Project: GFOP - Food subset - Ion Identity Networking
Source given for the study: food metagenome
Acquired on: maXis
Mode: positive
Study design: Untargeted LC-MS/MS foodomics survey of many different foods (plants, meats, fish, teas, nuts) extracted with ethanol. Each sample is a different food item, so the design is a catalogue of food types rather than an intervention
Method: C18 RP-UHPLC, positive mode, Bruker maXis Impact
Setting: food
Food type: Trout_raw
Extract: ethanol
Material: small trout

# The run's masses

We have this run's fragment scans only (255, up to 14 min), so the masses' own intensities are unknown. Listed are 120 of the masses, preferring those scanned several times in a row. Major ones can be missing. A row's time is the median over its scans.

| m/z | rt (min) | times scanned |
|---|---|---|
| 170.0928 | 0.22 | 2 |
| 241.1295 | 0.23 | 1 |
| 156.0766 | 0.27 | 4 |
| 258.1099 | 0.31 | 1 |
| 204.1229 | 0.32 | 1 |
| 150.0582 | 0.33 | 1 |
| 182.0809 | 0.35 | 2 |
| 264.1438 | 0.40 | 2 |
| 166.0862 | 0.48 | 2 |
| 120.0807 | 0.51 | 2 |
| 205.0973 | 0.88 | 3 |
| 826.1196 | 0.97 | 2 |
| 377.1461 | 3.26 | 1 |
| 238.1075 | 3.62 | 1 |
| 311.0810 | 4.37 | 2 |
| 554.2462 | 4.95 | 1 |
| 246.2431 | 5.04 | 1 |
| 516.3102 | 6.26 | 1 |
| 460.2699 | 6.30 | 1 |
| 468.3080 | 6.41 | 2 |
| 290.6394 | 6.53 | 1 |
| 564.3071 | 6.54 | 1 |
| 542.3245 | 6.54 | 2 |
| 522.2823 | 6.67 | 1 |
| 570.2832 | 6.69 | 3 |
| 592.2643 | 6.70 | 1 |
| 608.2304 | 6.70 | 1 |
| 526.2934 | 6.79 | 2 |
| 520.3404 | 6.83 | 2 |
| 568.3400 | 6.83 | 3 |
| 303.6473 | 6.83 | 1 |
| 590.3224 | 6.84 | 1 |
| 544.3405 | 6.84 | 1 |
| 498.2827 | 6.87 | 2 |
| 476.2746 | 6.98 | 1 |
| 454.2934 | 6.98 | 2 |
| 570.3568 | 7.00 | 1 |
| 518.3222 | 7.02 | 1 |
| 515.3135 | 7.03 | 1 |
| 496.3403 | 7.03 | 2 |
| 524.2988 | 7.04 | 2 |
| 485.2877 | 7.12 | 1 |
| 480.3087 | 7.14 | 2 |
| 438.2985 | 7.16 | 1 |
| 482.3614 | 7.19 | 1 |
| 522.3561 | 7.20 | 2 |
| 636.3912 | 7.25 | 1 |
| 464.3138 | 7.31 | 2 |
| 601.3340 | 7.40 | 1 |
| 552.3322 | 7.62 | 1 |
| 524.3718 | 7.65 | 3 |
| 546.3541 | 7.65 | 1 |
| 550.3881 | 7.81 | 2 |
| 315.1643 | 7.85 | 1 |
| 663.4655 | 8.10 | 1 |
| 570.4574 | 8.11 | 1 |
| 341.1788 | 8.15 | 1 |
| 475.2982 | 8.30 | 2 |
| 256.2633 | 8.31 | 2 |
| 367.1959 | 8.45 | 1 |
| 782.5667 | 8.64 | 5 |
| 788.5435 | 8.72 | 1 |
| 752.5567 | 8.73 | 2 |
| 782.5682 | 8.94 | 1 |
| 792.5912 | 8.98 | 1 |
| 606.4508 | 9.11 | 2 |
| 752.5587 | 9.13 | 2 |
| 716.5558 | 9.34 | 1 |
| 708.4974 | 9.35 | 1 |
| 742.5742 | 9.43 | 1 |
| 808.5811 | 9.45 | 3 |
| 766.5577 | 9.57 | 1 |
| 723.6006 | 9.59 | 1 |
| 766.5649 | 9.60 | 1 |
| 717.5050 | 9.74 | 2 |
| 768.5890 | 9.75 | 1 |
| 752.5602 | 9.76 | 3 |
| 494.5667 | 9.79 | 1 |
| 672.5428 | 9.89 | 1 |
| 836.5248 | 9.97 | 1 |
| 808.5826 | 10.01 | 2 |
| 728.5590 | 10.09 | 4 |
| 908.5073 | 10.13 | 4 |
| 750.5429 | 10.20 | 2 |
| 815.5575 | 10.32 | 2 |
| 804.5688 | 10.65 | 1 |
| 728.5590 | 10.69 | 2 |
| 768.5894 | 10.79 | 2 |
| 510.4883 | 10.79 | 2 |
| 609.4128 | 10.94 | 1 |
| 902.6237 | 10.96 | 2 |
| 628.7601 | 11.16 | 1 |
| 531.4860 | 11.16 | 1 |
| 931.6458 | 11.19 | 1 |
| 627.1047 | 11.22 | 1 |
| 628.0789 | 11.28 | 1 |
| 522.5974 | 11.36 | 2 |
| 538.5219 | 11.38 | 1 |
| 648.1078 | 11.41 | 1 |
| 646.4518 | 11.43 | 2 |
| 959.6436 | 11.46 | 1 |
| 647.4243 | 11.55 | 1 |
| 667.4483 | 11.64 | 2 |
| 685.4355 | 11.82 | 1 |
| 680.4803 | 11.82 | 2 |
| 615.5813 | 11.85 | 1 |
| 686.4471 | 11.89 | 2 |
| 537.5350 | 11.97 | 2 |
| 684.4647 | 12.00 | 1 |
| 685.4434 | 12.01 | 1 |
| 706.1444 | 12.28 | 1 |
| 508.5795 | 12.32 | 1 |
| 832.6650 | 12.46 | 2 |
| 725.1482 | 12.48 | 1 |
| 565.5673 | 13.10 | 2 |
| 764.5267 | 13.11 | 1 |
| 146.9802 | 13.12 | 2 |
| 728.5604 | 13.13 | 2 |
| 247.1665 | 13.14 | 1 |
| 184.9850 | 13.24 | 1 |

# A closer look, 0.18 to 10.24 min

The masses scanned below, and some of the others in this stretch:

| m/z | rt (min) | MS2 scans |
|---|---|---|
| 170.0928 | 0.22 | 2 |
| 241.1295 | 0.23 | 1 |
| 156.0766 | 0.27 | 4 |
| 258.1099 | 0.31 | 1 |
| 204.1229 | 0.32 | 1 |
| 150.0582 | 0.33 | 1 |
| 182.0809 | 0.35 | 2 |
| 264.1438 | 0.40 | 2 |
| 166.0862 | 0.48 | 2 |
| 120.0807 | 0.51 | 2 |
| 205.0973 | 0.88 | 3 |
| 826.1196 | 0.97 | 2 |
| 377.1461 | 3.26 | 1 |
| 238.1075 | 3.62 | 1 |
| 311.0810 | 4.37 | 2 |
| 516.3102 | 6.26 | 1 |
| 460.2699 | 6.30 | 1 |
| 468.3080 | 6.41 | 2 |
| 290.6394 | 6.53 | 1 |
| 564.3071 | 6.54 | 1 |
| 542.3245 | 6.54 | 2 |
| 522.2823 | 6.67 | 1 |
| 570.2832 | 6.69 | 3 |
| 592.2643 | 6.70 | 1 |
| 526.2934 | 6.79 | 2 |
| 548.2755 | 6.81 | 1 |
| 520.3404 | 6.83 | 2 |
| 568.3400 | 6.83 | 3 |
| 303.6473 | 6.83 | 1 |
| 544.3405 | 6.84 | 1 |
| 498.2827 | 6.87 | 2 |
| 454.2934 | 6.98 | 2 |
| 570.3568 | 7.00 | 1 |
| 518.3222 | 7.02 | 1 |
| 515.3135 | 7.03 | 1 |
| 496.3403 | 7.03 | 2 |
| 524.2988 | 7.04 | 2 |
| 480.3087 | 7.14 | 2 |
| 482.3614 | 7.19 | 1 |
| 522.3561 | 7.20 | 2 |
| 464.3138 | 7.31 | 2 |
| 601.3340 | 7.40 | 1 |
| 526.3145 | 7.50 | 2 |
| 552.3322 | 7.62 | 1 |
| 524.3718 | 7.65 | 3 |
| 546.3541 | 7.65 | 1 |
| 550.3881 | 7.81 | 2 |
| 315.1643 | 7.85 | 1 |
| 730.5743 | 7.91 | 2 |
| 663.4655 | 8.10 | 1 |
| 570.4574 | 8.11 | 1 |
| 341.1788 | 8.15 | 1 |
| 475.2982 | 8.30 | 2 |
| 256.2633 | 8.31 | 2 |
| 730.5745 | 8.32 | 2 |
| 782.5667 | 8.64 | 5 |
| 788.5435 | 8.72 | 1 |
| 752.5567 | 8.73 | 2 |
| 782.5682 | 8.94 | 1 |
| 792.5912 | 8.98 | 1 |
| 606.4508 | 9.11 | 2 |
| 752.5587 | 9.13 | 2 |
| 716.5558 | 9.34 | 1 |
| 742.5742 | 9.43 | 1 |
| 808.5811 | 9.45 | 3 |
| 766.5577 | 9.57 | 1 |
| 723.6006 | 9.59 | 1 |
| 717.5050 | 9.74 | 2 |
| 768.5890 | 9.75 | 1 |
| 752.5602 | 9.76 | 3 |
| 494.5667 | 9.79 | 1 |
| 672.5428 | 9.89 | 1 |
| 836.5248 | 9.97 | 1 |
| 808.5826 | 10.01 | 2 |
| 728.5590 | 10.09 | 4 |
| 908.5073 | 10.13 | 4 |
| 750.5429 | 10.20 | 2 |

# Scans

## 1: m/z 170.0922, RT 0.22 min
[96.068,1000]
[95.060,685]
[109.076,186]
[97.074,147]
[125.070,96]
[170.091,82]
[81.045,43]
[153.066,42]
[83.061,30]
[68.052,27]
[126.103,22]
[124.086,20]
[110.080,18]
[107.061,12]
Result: [M+H]+, C7H11N3O2, OC(=O)C(N)Cc1cncn1C, 3-methylhistidine [level 2]. (Organic acids and derivatives / Carboxylic acids and derivatives)

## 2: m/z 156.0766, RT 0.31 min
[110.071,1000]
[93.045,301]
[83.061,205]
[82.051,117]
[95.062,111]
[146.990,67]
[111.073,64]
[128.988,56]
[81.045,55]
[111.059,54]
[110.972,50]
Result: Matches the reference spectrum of histidine. Formula C6H9N3O2, ion [M+H]+, structure C(=O)(O)C(N)Cc1cnc[nH]1.

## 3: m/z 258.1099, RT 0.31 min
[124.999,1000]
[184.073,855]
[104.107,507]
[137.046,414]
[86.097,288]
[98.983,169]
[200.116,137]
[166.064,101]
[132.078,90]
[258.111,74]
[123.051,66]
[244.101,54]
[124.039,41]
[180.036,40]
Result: Formula C8H20NO6P, ion [M+H]+. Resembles Glycero-3-phosphocholine (C[N+](C)(C)CCOP(=O)([O-])OCC(O)CO) but not peak for peak; possibly an isomer. Alternative with the same formula: LPE O-3:0 (CCCOCC(O)COP(=O)(O)OCCN). Class: Lipids and lipid-like molecules > Glycerophospholipids.

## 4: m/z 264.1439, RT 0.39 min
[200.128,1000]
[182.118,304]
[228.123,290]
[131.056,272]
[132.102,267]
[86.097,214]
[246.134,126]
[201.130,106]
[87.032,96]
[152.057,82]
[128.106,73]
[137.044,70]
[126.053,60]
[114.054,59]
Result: Peaks explained: 200.128 C10H18NO3+, 182.118 C10H16NO2+. Ion C11H22NO6+, likely [M+H]+ of C11H21NO6; structure open. Likely class: Carboxylic acids and derivatives.
Chance of each structure for C11H21NO6 [M+H]+: CC(C)CC(NCC(=O)C(O)C(O)CO)C(=O)O: 19%; CC(C)CC(NCC1(O)OCC(O)C1O)C(=O)O (in silico): 16%; something else: 65%

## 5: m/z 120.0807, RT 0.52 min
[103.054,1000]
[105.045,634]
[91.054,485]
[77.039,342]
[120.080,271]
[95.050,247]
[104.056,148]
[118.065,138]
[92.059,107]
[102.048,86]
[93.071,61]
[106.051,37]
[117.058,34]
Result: The ion is C8H10N+. May be an in-source fragment.

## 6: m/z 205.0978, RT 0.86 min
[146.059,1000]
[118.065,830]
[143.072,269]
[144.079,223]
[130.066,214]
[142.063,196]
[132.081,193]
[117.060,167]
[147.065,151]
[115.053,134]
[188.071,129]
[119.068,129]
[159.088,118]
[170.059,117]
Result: Precursor loses NH3 to 188.071, H2O + NH3 to 170.059, C2H5NO2 to 130.066. Best ion formula, uncertain: C11H13N2O2+. This scan alone may not settle the call.

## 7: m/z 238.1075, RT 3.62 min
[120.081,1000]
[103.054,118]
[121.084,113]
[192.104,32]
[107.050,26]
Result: [M+H]+ of C12H15NO4: N-lactoyl-phenylalanine, CC(O)C(=O)NC(Cc1ccccc1)C(=O)O. Likely class: Carboxylic acids and derivatives.
Chance of each structure for C12H15NO4 [M+H]+: N-lactoyl-phenylalanine, CC(O)C(=O)NC(Cc1ccccc1)C(=O)O: 93%; something else: 7%

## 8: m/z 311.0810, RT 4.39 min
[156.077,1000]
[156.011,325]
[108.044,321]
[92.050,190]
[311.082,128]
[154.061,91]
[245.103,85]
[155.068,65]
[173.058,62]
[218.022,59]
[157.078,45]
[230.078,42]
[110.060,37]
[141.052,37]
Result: Peaks explained: 156.077 C6H10N3O2+, 156.011 C6H6NO2S+, 108.044 C6H6NO+, 92.050 C6H6N+. Likely Sulfadimethoxine, COc1cc(NS(=O)(=O)c2ccc(N)cc2)nc(OC)n1 (C12H14N4O4S, [M+H]+).
Chance of each structure for C12H14N4O4S [M+H]+: Sulfadimethoxine, COc1cc(NS(=O)(=O)c2ccc(N)cc2)nc(OC)n1: 79%; sulphamoprine, COc1cc(OC)nc(NS(=O)(=O)c2ccc(N)cc2)n1: 9%; Sulfadoxine, COc1ncnc(NS(=O)(=O)c2ccc(N)cc2)c1OC: 5%; something else: 7%

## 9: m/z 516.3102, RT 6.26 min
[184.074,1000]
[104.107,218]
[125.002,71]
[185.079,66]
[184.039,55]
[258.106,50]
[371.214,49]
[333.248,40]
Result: [M+H]+ of LPC 18:4, C26H46NO7P (rule-based lipid annotation).

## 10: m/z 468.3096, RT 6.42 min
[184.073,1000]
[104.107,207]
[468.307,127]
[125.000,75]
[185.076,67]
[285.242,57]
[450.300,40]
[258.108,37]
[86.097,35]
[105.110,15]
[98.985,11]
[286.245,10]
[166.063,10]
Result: Peaks explained: 285.242 C17H33O3+, 125.000 C2H6O4P+, 104.107 C5H14NO+. Lipid: LPC 14:0 (C22H46NO7P, [M+H]+). Branching and the place of the chain on the backbone are not determined.

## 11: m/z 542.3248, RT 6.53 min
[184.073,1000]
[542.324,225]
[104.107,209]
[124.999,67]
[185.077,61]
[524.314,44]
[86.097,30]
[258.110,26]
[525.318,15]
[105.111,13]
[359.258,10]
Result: Assigned ions: 124.999 C2H6O4P+, 104.107 C5H14NO+. lysophosphatidylcholine; LPC 20:5; C28H48NO7P; [M+H]+.

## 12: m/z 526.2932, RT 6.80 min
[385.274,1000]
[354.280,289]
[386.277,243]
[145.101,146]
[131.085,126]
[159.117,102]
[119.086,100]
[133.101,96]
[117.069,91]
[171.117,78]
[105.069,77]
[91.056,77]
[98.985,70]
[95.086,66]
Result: Fragments are those of a lysophosphatidylethanolamine. Mass fits LPE 22:6, C27H44NO7P, as [M+H]+.

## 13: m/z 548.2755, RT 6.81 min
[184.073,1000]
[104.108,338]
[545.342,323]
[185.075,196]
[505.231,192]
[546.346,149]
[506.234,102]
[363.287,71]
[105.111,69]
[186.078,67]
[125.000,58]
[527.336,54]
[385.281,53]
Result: Comes out with scan 12, and the two masses fit one molecule, C27H44NO7P, as [M+H]+ there and [M+Na]+ here. So this ion is probably C27H44NNaO7P+.

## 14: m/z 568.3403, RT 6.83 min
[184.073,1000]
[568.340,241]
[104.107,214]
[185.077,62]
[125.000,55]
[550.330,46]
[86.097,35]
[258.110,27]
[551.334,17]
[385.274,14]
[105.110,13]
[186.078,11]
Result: LPC 22:6, C30H50NO7P, [M+H]+; lysophosphatidylcholine by its class-specific fragments.

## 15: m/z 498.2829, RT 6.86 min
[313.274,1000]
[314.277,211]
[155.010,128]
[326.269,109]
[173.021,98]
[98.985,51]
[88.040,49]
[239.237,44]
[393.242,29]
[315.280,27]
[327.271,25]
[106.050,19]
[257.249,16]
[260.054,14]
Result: Assigned ions: 326.269 C19H36NO3+, 313.274 C19H37O3+, 155.010 C3H8O5P+. Probably LPS 16:0, C22H44NO9P, as [M+H]+.

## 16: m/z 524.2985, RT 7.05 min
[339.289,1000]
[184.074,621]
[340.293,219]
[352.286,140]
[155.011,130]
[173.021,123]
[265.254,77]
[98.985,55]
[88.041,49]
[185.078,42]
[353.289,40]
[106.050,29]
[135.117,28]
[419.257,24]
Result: Tentatively the lipid LPS 18:1 (C24H46NO9P, [M+H]+).

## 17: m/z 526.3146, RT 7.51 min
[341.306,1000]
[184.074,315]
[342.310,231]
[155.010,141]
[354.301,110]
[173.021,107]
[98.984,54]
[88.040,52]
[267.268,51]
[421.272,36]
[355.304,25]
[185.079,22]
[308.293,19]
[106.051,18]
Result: Tentatively the lipid LPS 18:0 (C24H48NO9P, [M+H]+).

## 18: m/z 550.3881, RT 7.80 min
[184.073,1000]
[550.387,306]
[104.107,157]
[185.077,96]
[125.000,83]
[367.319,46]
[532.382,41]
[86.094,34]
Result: Assigned product ions: 125.000 C2H6O4P+, 104.107 C5H14NO+. Fragments are those of a lysophosphatidylcholine. Mass fits LPC 20:1, C28H56NO7P, as [M+H]+.

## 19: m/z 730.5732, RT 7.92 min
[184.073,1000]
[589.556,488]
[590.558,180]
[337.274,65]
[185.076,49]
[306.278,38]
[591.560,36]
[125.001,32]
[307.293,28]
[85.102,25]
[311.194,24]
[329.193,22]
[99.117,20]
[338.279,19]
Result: The ion is C41H81NO7P+. Likely class: Glycerophospholipids.

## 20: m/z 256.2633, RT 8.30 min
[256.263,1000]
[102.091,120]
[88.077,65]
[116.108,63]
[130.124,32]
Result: The ion is C16H34NO+. This scan alone may not settle the call.
Chance of each structure for C16H33NO [M+H]+: N-(9-methyldecyl)pentanamide, CCCCC(=O)NCCCCCCCCC(C)C: 20%; Palmitamide, CCCCCCCCCCCCCCCC(N)=O: 11%; N-tetradecylacetamide, CCCCCCCCCCCCCCNC(C)=O: 10%; N-undecylpentanamide, CCCCCCCCCCCNC(=O)CCCC: 10%; N-methylpentadecanamide, CCCCCCCCCCCCCCC(=O)NC: 8%; something else: 41%

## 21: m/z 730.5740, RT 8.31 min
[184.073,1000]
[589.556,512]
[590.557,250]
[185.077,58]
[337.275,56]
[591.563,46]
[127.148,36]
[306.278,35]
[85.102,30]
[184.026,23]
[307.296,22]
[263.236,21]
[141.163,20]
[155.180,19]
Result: The ion is C41H81NO7P+. Likely class: Glycerophospholipids.

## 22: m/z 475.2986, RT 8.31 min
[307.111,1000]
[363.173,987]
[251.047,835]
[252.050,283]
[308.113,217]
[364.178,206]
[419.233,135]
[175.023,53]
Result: Ion C28H44O4P+, likely [M+H]+ of C28H43O4P; structure open. Likely class: Organic phosphoric acids and derivatives.

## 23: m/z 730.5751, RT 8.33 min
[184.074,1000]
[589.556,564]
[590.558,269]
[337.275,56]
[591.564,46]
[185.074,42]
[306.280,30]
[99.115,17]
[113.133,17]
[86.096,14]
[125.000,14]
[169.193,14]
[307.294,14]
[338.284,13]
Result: The ion is C41H81NO7P+. Likely class: Glycerophospholipids.

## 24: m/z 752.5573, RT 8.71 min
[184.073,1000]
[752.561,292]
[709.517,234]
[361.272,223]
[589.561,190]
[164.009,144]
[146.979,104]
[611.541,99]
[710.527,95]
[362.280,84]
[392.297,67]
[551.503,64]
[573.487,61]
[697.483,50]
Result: Best ion formula, uncertain: C43H79NO7P+. This scan alone may not settle the call.

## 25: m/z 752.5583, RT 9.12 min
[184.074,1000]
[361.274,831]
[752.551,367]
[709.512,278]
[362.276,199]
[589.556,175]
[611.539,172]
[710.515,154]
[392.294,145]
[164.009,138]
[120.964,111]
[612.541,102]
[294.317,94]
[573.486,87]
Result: Fragment formulas: 611.539 C41H71O3+, 589.556 C39H73O3+, 392.294 C27H38NO+, 361.274 C23H37O3+. The ion is C43H79NO7P+. Likely class: Glycerophospholipids.

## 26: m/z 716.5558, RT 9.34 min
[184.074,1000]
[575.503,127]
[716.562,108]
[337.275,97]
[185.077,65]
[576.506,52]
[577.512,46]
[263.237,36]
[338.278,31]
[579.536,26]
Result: ether phosphatidylcholine; PC O-32:2; C40H78NO7P; [M+H]+.

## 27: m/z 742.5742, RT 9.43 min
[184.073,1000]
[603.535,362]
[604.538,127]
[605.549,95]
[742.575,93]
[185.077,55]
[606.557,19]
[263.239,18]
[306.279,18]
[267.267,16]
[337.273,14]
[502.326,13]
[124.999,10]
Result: Lipid: PC O-34:3 (C42H80NO7P, [M+H]+).

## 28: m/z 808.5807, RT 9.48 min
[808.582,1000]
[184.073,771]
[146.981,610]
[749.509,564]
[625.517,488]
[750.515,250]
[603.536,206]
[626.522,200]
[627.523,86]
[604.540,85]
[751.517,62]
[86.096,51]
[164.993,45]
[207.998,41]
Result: Level 4: C44H84NO8P | [M+Na]+.

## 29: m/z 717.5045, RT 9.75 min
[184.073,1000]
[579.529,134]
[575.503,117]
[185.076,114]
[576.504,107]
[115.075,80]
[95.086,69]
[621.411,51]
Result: Small ions: 115.075 C6H11O2+, 95.086 C7H11+.

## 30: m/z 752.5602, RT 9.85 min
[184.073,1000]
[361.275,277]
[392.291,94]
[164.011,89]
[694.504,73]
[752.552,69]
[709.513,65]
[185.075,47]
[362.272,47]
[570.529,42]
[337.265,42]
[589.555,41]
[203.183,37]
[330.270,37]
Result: Fragment formulas: 709.513 C41H74O7P+, 392.291 C20H43NO4P+, 164.011 C4H7NO4P+. The ion is C43H79NO7P+. Likely class: Glycerophospholipids.

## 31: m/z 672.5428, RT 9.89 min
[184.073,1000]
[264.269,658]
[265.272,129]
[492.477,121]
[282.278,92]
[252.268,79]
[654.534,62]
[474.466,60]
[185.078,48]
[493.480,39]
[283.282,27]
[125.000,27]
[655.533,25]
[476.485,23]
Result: Assigned ions: 492.477 C32H62NO2+, 282.278 C18H36NO+, 264.269 C18H34N+. hexosylceramide; HexCer 18:1;O2/14:0; C38H73NO8; [M+H]+. Double-bond positions are not determined.

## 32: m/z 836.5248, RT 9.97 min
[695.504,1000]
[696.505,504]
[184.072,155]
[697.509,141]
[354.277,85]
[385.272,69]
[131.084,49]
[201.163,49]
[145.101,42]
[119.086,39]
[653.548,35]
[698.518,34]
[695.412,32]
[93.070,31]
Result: The ion is C49H75NO8P+. Likely class: Glycerophospholipids.

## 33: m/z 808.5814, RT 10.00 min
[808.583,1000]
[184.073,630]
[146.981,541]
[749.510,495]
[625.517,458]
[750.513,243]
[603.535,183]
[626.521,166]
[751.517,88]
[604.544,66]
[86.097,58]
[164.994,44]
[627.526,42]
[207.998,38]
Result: C44H84NNaO8P+ fits the precursor's mass; [M+Na]+ of C44H84NO8P. Structure not assigned.

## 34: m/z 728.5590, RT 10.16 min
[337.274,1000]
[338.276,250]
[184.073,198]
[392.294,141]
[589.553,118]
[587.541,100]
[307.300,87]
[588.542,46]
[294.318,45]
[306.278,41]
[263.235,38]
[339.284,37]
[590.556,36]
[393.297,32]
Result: Assigned ions: 589.553 C39H73O3+, 587.541 C39H71O3+, 337.274 C21H37O3+, 307.300 C21H39O+. The ion is C41H79NO7P+. Likely class: Glycerophospholipids.

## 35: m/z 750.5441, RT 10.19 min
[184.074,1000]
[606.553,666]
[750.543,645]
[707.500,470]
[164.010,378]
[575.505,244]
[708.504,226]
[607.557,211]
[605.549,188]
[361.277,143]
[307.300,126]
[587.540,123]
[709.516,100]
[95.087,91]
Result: Best ion formula, uncertain: C41H78NNaO7P+. Another ion of the same compound would help confirm this.

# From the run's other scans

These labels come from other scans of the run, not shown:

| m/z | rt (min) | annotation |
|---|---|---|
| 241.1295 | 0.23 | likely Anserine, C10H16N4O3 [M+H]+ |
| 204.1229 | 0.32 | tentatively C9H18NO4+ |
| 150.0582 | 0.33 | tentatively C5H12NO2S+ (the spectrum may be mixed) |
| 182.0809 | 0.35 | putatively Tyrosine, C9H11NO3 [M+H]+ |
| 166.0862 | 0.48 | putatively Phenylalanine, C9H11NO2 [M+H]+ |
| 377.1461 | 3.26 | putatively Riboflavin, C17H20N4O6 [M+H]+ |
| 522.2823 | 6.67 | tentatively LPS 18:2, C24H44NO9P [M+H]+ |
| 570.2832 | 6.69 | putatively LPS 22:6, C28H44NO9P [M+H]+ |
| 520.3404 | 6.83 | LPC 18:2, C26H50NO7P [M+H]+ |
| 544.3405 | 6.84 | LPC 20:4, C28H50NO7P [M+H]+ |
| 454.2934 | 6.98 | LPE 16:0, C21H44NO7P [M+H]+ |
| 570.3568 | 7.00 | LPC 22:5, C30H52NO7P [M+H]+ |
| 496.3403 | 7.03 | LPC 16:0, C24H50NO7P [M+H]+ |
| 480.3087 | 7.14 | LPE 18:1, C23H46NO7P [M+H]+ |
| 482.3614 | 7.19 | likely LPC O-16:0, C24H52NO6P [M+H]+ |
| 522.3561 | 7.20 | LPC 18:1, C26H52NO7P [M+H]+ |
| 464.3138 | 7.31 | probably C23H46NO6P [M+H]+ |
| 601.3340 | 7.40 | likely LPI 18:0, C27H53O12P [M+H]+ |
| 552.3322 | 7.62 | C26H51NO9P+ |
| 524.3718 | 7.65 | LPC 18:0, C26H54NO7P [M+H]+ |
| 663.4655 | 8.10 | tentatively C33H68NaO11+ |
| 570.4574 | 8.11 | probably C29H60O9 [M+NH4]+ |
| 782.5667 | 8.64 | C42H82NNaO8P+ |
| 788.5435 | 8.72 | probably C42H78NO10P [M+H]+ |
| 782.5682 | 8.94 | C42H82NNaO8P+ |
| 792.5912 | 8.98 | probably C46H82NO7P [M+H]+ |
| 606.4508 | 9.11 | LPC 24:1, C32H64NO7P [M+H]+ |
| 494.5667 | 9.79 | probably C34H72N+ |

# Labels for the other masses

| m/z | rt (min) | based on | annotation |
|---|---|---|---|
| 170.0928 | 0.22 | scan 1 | putatively 3-methylhistidine, C7H11N3O2 [M+H]+ |
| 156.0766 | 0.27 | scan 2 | putatively histidine, C6H9N3O2 [M+H]+ |
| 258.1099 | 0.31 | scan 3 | tentatively Glycero-3-phosphocholine or an isomer, C8H20NO6P [M+H]+ |
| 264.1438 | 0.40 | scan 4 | probably C11H21NO6 [M+H]+ |
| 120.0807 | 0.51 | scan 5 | C8H10N+ |
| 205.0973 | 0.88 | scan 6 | tentatively C11H13N2O2+ |
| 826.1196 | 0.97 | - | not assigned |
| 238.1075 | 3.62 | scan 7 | N-lactoyl-phenylalanine, C12H15NO4 [M+H]+ |
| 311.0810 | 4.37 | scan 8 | likely Sulfadimethoxine, C12H14N4O4S [M+H]+, often an added standard |
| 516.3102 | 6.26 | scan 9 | LPC 18:4, C26H46NO7P [M+H]+ |
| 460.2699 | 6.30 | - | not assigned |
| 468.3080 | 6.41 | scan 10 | LPC 14:0, C22H46NO7P [M+H]+ |
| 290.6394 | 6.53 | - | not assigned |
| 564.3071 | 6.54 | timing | probably [M+Na]+ of the molecule that gives 542.3245 (LPC 20:5) |
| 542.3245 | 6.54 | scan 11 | LPC 20:5, C28H48NO7P [M+H]+ |
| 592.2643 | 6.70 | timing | probably [M+Na]+ of the molecule that gives 570.2832 (putatively LPS 22:6) |
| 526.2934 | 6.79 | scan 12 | LPE 22:6, C27H44NO7P [M+H]+ |
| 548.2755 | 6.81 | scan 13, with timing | probably [M+Na]+ of the molecule that gives 526.2934 (LPE 22:6) |
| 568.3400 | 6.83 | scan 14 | LPC 22:6, C30H50NO7P [M+H]+ |
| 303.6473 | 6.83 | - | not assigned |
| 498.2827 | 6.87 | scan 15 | likely LPS 16:0, C22H44NO9P [M+H]+ |
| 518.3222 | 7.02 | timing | probably [M+Na]+ of the molecule that gives 496.3403 (LPC 16:0) |
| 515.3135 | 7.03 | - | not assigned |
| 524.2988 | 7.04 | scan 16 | tentatively LPS 18:1, C24H46NO9P [M+H]+ |
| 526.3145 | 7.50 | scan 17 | tentatively LPS 18:0, C24H48NO9P [M+H]+ |
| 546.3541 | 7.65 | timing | probably [M+Na]+ of the molecule that gives 524.3718 (LPC 18:0) |
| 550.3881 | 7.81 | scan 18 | LPC 20:1, C28H56NO7P [M+H]+ |
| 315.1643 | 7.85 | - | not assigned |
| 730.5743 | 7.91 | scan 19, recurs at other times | C41H81NO7P+ (perhaps background, or a peak's tail) |
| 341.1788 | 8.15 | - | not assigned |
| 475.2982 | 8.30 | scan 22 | probably C28H43O4P [M+H]+ |
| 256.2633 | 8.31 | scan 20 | probably C16H34NO+ |
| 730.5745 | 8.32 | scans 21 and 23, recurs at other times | C41H81NO7P+ (perhaps background, or a peak's tail) |
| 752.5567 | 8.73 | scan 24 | tentatively C43H79NO7P+ |
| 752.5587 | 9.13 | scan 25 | C43H79NO7P+ |
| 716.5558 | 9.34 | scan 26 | PC O-32:2, C40H78NO7P [M+H]+ |
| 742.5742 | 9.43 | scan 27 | PC O-34:3, C42H80NO7P [M+H]+ |
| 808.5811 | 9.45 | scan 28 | probably C44H84NO8P [M+Na]+ |
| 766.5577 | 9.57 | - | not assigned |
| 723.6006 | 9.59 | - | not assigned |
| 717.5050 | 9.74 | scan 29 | not assigned |
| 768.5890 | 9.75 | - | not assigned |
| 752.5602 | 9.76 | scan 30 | C43H79NO7P+ |
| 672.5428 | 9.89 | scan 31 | HexCer 18:1;O2/14:0, C38H73NO8 [M+H]+ |
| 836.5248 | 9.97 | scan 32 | C49H75NO8P+ |
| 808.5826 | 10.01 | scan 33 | probably C44H84NO8P [M+Na]+ |
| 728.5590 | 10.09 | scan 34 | C41H79NO7P+ |
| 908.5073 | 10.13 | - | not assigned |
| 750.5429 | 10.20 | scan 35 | tentatively C41H78NNaO7P+ |

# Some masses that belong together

- At 6.54 min, 2 masses probably come from one molecule, LPC 20:5 (C28H48NO7P): 542.3245 [M+H]+ and 564.3071 [M+Na]+.
- At 6.69 min, 2 masses probably come from one molecule, putatively LPS 22:6 (C28H44NO9P): 570.2832 [M+H]+ and 592.2643 [M+Na]+.
- At 6.79 min, 2 masses probably come from one molecule, LPE 22:6 (C27H44NO7P): 526.2934 [M+H]+ and 548.2755 [M+Na]+.
- At 7.03 min, 2 masses probably come from one molecule, LPC 16:0 (C24H50NO7P): 496.3403 [M+H]+ and 518.3222 [M+Na]+.
- At 7.65 min, 2 masses probably come from one molecule, LPC 18:0 (C26H54NO7P): 524.3718 [M+H]+ and 546.3541 [M+Na]+.